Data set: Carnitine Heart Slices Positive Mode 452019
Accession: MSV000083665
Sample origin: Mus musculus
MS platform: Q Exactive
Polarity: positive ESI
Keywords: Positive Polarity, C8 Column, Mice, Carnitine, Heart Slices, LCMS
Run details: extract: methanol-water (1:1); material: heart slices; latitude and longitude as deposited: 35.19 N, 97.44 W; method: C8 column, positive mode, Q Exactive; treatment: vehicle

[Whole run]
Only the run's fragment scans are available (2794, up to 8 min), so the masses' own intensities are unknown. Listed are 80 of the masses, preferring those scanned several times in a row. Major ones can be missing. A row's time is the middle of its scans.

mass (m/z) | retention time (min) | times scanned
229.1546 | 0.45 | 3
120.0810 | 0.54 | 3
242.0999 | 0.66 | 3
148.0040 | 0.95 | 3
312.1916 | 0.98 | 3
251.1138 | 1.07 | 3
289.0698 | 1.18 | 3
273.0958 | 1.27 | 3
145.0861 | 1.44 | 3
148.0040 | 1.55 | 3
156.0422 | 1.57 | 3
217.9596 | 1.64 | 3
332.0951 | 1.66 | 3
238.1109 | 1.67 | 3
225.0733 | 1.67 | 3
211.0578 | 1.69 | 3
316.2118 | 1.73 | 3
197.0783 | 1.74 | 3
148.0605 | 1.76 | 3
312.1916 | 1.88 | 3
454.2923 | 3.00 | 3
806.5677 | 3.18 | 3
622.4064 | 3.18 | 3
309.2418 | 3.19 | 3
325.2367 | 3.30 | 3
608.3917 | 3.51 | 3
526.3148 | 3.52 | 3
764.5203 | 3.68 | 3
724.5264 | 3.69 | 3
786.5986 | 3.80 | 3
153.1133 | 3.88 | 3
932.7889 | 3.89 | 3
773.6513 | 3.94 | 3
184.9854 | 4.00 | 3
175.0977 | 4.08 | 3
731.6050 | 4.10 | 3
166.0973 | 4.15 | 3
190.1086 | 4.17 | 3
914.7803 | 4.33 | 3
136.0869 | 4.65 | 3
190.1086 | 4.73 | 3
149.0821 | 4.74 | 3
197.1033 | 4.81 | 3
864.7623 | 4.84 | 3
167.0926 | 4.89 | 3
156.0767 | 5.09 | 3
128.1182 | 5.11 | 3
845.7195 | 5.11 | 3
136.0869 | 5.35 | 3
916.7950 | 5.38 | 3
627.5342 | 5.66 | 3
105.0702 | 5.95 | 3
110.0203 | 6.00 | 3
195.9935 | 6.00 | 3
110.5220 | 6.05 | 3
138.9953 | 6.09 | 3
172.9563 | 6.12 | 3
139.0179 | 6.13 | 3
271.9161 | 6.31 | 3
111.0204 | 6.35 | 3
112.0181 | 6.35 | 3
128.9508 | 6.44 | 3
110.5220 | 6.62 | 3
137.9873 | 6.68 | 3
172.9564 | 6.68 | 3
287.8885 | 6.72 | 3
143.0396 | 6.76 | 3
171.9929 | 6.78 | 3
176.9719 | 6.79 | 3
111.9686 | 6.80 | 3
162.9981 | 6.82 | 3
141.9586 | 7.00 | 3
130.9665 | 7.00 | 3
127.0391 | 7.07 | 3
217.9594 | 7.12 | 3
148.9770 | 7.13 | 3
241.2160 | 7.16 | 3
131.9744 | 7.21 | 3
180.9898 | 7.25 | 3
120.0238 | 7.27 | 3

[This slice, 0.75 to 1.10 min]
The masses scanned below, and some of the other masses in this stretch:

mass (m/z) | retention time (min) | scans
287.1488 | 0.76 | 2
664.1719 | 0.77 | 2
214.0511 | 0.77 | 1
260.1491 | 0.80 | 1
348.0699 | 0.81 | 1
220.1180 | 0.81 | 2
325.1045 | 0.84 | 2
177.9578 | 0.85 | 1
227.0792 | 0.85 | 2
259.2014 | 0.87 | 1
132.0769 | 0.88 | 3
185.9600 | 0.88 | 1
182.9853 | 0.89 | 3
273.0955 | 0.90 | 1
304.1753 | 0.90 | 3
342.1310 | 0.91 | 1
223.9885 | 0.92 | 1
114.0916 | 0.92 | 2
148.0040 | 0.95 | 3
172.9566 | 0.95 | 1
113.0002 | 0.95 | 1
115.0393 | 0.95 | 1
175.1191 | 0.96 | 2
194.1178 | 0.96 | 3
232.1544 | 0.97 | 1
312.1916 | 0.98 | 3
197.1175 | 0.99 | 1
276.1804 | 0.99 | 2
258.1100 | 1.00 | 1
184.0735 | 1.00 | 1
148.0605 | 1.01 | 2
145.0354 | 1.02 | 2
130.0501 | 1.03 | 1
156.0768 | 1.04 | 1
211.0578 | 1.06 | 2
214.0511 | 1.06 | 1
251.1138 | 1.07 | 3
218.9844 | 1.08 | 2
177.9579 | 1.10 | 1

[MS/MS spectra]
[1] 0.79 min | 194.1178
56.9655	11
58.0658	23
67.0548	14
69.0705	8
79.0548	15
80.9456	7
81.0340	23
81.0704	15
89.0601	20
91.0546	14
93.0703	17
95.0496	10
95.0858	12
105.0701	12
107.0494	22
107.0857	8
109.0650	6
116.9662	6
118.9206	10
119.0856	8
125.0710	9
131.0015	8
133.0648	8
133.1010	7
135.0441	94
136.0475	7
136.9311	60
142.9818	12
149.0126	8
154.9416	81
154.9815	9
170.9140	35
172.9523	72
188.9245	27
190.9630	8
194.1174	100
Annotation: Likely formula C11H15NO2 ([M+H]+, ion C11H16NO2+).

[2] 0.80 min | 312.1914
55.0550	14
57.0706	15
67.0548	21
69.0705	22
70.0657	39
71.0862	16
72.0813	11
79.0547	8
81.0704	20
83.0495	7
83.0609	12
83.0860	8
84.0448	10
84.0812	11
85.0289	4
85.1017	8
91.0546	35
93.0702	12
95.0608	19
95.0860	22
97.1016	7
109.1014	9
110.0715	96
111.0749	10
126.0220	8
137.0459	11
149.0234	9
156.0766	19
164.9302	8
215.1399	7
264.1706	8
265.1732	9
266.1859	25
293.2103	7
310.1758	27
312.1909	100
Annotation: Likely formula C15H25N3O4 ([M+H]+, ion C15H26N3O4+). Confidence 0.80.
Peaks:
- 55.0550: C4H7+
- 57.0706: C4H9+
- 67.0548: C5H7+
- 69.0705: C5H9+
- 70.0657: C4H8N+
- 71.0862: C5H11+
- 72.0813: C4H10N+
- 79.0547: C6H7+
- 81.0704: C6H9+
- 83.0495: C5H7O+
- 83.0609: C4H7N2+
- 83.0860: C6H11+
- 84.0448: C4H6NO+
- 84.0812: C5H10N+
- 85.0289: C4H5O2+
- 85.1017: C6H13+
- 91.0546: C7H7+
- 93.0702: C7H9+
- 95.0608: C5H7N2+
- 95.0860: C7H11+
- 97.1016: C7H13+
- 109.1014: C8H13+
- 110.0715: C5H8N3+
- 149.0234: C8H5O3+
- 156.0766: C6H10N3O2+
- 215.1399: C10H19N2O3+
- 264.1706: C14H22N3O2+
- 312.1909: precursor
Ranked candidates for C15H25N3O4 [M+H]+:
- 0.07 O=C(CCCCCCCCO)NC(Cc1cnc[nH]1)C(=O)O (in silico)
- 0.06 CCCCCCCC(O)C(=O)NC(Cc1cnc[nH]1)C(=O)O (in silico)
- 0.87 other

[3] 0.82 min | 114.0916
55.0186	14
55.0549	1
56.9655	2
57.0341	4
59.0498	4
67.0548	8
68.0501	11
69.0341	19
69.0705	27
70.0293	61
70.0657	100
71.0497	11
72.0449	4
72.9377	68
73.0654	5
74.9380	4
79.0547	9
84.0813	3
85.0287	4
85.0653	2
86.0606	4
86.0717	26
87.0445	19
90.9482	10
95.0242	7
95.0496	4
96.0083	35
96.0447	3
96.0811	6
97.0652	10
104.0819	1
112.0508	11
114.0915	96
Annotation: Likely formula C6H11NO ([M+H]+, ion C6H12NO+). Confidence 0.86.
Peaks:
- 55.0186: C3H3O+
- 57.0341: C3H5O+
- 59.0498: C3H7O+
- 67.0548: C5H7+
- 68.0501: C4H6N+
- 69.0341: C4H5O+
- 69.0705: C5H9+
- 70.0293: C3H4NO+
- 70.0657: C4H8N+
- 71.0497: C4H7O+
- 72.0449: C3H6NO+
- 73.0654: C4H9O+
- 79.0547: C6H7+
- 96.0811: C6H10N+
- 97.0652: C6H9O+
- 114.0915: precursor
Ranked candidates:
- 0.07 Aminocaproic acid, NCCCCCC(=O)O as [M+H-H2O]+
- 0.04 2,4,5-trimethyl-2,5-dihydro-1,3-oxazole, CC1=NC(C)OC1C as [M+H]+
- 0.03 2-[[(1E)-buta-1,3-dienyl]amino]ethanol, C=CC=CNCCO as [M+H]+
- 0.86 other

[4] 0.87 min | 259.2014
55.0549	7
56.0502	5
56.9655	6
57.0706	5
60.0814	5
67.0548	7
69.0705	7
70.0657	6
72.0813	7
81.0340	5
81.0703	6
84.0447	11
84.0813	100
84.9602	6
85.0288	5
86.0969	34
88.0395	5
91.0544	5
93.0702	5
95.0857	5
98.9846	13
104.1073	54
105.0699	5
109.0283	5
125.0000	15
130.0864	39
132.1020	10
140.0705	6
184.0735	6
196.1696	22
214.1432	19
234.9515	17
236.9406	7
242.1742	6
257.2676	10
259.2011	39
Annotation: Likely formula C13H23NO3 ([M+NH4]+, ion C13H27N2O3+). Confidence 0.74.
Peaks:
- 55.0549: C4H7+
- 56.0502: C3H6N+
- 57.0706: C4H9+
- 60.0814: C3H10N+
- 67.0548: C5H7+
- 69.0705: C5H9+
- 70.0657: C4H8N+
- 72.0813: C4H10N+
- 81.0340: C5H5O+
- 81.0703: C6H9+
- 84.0447: C4H6NO+
- 84.0813: C5H10N+
- 85.0288: C4H5O2+
- 86.0969: C5H12N+
- 88.0395: C3H6NO2+
- 91.0544: C7H7+
- 93.0702: C7H9+
- 95.0857: C7H11+
- 104.1073: C5H14NO+
- 105.0699: C8H9+
- 109.0283: C6H5O2+
- 130.0864: C6H12NO2+
- 132.1020: C6H14NO2+
- 140.0705: C7H10NO2+
- 196.1696: C12H22NO+
- 259.2011: precursor

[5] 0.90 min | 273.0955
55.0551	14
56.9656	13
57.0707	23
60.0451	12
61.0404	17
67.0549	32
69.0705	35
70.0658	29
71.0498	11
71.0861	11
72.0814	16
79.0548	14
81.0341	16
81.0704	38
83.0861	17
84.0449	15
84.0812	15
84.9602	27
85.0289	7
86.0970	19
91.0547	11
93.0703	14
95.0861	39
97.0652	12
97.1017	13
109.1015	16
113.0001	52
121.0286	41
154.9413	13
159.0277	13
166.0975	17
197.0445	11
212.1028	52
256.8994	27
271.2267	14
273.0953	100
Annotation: Mass differences fit C6H8O6 to 97.0652. Low-mass fragments fit 166.0975 C8H12N3O+, 109.1015 C8H13+, 97.1017 C7H13+, 97.0652 C6H9O+, 95.0861 C7H11+, 93.0703 C7H9+, 91.0547 C7H7+, 86.0970 C5H12N+, 85.0289 C4H5O2+, 84.0812 C5H10N+, 84.0449 C4H6NO+, 83.0861 C6H11+, 81.0704 C6H9+, 81.0341 C5H5O+, 79.0548 C6H7+, 72.0814 C4H10N+, 71.0861 C5H11+, 71.0498 C4H7O+, 70.0658 C4H8N+, 69.0705 C5H9+, 67.0549 C5H7+, 60.0451 C2H6NO+, 57.0707 C4H9+, 55.0551 C4H7+. Possible markers: 91.0547 (benzyl or tropylium), 86.0970 (leucine or isoleucine immonium), 84.0812 (lysine or pipecolate immonium).

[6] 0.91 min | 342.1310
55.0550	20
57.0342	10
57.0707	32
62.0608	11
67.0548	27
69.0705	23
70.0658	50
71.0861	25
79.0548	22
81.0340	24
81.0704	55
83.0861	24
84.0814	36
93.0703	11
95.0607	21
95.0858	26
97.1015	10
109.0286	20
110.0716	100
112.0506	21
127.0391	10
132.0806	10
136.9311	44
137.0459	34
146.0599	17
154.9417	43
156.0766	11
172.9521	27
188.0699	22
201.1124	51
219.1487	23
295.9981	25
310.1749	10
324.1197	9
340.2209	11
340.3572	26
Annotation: Mass differences fit C2H8NO4P to 201.1124. Low-mass fragments fit 156.0766 C6H10N3O2+, 132.0806 C9H10N+, 112.0506 C4H6N3O+, 110.0716 C5H8N3+, 109.0286 C6H5O2+, 97.1015 C7H13+, 95.0858 C7H11+, 95.0607 C5H7N2+, 93.0703 C7H9+, 84.0814 C5H10N+, 83.0861 C6H11+, 81.0704 C6H9+, 81.0340 C5H5O+, 79.0548 C6H7+, 71.0861 C5H11+, 70.0658 C4H8N+, 69.0705 C5H9+, 67.0548 C5H7+, 62.0608 C2H8NO+, 57.0707 C4H9+, 57.0342 C3H5O+, 55.0550 C4H7+. Possible markers: 110.0716 (histidine immonium), 84.0814 (lysine or pipecolate immonium), 70.0658 (proline immonium).

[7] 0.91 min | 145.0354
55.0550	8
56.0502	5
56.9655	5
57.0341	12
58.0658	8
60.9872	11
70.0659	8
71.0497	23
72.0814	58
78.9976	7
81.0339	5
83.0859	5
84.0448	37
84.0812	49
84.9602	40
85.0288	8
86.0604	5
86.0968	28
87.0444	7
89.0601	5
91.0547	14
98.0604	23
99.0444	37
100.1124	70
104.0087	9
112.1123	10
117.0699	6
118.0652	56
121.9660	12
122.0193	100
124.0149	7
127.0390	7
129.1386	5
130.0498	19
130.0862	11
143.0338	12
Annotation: Low-mass fragments fit 99.0444 C5H7O2+, 87.0444 C4H7O2+.

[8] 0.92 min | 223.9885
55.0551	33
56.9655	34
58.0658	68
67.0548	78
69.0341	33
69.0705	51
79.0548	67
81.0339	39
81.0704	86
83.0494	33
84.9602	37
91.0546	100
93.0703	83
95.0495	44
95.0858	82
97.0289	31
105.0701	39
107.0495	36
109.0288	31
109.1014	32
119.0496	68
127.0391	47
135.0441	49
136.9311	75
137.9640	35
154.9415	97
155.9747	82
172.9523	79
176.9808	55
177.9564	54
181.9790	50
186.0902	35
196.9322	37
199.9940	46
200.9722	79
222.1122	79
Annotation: Reads as inorganic or metal-containing ion. This scan alone may not settle the call. Confidence 0.78.

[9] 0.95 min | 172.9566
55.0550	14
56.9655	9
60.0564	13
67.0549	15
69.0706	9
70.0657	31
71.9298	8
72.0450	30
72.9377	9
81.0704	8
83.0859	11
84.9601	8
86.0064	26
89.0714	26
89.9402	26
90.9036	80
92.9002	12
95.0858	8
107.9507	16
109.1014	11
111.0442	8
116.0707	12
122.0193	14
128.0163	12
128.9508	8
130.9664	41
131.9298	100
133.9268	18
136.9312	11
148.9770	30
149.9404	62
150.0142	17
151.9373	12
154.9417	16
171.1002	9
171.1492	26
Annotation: Likely iron adduct ion: FeC4H6N2Cl+. This scan alone may not settle the call. Confidence 0.92.

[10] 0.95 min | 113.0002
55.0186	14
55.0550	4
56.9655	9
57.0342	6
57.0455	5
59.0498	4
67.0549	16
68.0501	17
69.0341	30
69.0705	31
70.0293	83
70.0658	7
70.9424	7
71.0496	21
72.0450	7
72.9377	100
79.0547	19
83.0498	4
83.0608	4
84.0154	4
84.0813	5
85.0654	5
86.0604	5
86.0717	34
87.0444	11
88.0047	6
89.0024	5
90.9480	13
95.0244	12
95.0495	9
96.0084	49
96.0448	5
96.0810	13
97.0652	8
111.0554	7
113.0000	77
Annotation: No confident match or formula.

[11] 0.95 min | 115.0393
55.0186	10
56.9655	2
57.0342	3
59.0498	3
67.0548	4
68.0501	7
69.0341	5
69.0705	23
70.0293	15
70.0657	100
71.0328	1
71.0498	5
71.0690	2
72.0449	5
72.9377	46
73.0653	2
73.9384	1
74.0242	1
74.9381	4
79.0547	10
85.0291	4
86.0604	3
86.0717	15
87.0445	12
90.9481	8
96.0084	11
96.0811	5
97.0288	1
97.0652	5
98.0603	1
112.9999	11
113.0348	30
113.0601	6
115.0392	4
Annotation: Mass differences fit CO to 87.0445. Low-mass fragments fit 87.0445 C4H7O2+, 71.0498 C4H7O+, 70.0293 C3H4NO+, 55.0186 C3H3O+.

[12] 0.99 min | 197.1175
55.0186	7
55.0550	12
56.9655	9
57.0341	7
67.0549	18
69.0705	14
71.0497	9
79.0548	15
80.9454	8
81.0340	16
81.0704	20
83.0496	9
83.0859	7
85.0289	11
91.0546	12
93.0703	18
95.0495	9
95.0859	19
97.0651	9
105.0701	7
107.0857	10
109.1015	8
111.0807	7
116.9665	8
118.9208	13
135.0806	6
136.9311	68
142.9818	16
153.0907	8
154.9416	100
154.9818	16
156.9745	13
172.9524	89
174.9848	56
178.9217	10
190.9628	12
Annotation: Best ion formula, uncertain: C11H17O3+. This ion alone may not settle the call. Some main peaks are unassigned, so the spectrum may be mixed.

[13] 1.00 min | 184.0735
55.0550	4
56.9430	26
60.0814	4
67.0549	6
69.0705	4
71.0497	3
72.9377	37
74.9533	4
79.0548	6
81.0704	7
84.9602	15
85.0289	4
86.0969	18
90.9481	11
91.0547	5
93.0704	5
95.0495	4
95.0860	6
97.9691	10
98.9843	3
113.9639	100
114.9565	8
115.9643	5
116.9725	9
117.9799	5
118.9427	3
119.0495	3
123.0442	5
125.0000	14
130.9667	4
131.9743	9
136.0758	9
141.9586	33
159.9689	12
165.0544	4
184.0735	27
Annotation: Best ion formula, uncertain: C5H15NO4P+. This scan alone may not settle the call. Some main peaks are unassigned, so the spectrum may be mixed.

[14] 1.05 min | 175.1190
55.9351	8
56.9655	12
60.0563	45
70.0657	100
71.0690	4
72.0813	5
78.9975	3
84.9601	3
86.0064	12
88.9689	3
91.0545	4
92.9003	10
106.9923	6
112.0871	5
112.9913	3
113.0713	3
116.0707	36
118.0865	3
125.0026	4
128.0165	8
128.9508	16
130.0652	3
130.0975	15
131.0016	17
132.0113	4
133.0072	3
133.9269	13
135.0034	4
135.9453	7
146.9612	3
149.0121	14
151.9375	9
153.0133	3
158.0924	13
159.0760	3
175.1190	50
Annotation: [M+H]+ of C6H14N4O2, probably Arginine, NC(N)=NCCCC(N)C(=O)O. Confidence 0.77. Likely class: Carboxylic acids and derivatives. This scan alone may not settle the call.
Peaks:
- 70.0657: C4H8N+
- 72.0813: C4H10N+
- 112.0871: C5H10N3+
- 116.0707: C5H10NO2+ (*CCCC(N)C(=O)O)
- 130.0975: C5H12N3O+
- 158.0924: C6H12N3O2+
- 175.1190: precursor
Ranked candidates for C6H14N4O2 [M+H]+:
- 0.77 Arginine, NC(N)=NCCCC(N)C(=O)O
- 0.23 other

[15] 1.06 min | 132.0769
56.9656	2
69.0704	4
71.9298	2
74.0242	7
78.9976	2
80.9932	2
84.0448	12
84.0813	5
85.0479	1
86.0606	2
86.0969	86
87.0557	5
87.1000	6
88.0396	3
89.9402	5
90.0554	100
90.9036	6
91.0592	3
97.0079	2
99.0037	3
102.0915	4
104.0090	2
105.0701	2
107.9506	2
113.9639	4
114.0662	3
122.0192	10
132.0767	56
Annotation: [M+H]+ of C4H9N3O2, probably Creatine, CN(CC(=O)O)C(=N)N. Confidence 0.81. Likely class: Carboxylic acids and derivatives.
Peaks:
- 74.0242: C2H4NO2+
- 87.0557: C3H7N2O+
- 90.0554: C3H8NO2+
- 132.0767: precursor
Ranked candidates for C4H9N3O2 [M+H]+:
- 0.81 Creatine, CN(CC(=O)O)C(=N)N
- 0.19 other

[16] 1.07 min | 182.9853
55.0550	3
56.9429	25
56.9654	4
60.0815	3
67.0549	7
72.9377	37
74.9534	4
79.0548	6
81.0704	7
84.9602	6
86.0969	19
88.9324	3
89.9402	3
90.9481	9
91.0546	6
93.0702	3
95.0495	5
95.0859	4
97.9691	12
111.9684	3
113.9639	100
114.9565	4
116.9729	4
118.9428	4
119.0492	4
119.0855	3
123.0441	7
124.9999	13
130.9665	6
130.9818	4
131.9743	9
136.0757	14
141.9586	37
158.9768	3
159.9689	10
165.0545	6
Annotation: Reads as inorganic or metal-containing ion. Confidence 0.80.

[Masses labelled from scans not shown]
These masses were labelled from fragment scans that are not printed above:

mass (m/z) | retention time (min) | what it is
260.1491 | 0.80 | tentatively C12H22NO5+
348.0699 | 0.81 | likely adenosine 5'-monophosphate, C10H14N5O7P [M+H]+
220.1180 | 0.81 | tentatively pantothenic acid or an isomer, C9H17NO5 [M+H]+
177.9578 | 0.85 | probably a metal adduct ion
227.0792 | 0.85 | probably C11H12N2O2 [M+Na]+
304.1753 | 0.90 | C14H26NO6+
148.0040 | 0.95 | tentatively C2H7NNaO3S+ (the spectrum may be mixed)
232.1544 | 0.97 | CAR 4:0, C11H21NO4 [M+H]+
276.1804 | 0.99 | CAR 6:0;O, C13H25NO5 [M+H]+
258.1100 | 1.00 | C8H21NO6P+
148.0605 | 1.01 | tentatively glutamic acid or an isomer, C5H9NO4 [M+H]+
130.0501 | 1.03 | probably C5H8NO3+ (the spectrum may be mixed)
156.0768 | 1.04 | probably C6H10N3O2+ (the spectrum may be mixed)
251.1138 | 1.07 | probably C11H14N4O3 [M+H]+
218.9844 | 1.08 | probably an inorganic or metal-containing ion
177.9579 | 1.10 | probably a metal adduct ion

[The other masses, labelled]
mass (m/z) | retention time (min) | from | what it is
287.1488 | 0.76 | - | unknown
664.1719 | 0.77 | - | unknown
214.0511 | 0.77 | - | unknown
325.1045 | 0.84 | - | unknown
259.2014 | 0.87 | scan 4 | probably C13H23NO3 [M+NH4]+
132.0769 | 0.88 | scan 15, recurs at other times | likely Creatine, C4H9N3O2 [M+H]+ (perhaps background, or a peak's tail)
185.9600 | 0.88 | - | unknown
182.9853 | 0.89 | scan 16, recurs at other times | probably an inorganic or metal-containing ion (perhaps background, or a peak's tail)
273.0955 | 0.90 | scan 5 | unknown
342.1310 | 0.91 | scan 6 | unknown
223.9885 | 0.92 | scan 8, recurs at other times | probably an inorganic or metal-containing ion (perhaps background, or a peak's tail)
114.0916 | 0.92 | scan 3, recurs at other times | probably C6H11NO [M+H]+ (perhaps background, or a peak's tail)
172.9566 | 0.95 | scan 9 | probably an iron adduct ion
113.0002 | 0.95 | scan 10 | unknown
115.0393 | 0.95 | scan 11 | unknown
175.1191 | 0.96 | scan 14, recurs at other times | likely Arginine, C6H14N4O2 [M+H]+ (perhaps background, or a peak's tail)
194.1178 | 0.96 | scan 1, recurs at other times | probably C11H15NO2 [M+H]+ (perhaps background, or a peak's tail)
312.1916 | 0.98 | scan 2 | probably C15H25N3O4 [M+H]+
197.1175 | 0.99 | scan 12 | tentatively C11H17O3+ (the spectrum may be mixed)
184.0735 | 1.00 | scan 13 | tentatively C5H15NO4P+ (the spectrum may be mixed)
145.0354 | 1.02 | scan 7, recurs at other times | unknown (perhaps background, or a peak's tail)
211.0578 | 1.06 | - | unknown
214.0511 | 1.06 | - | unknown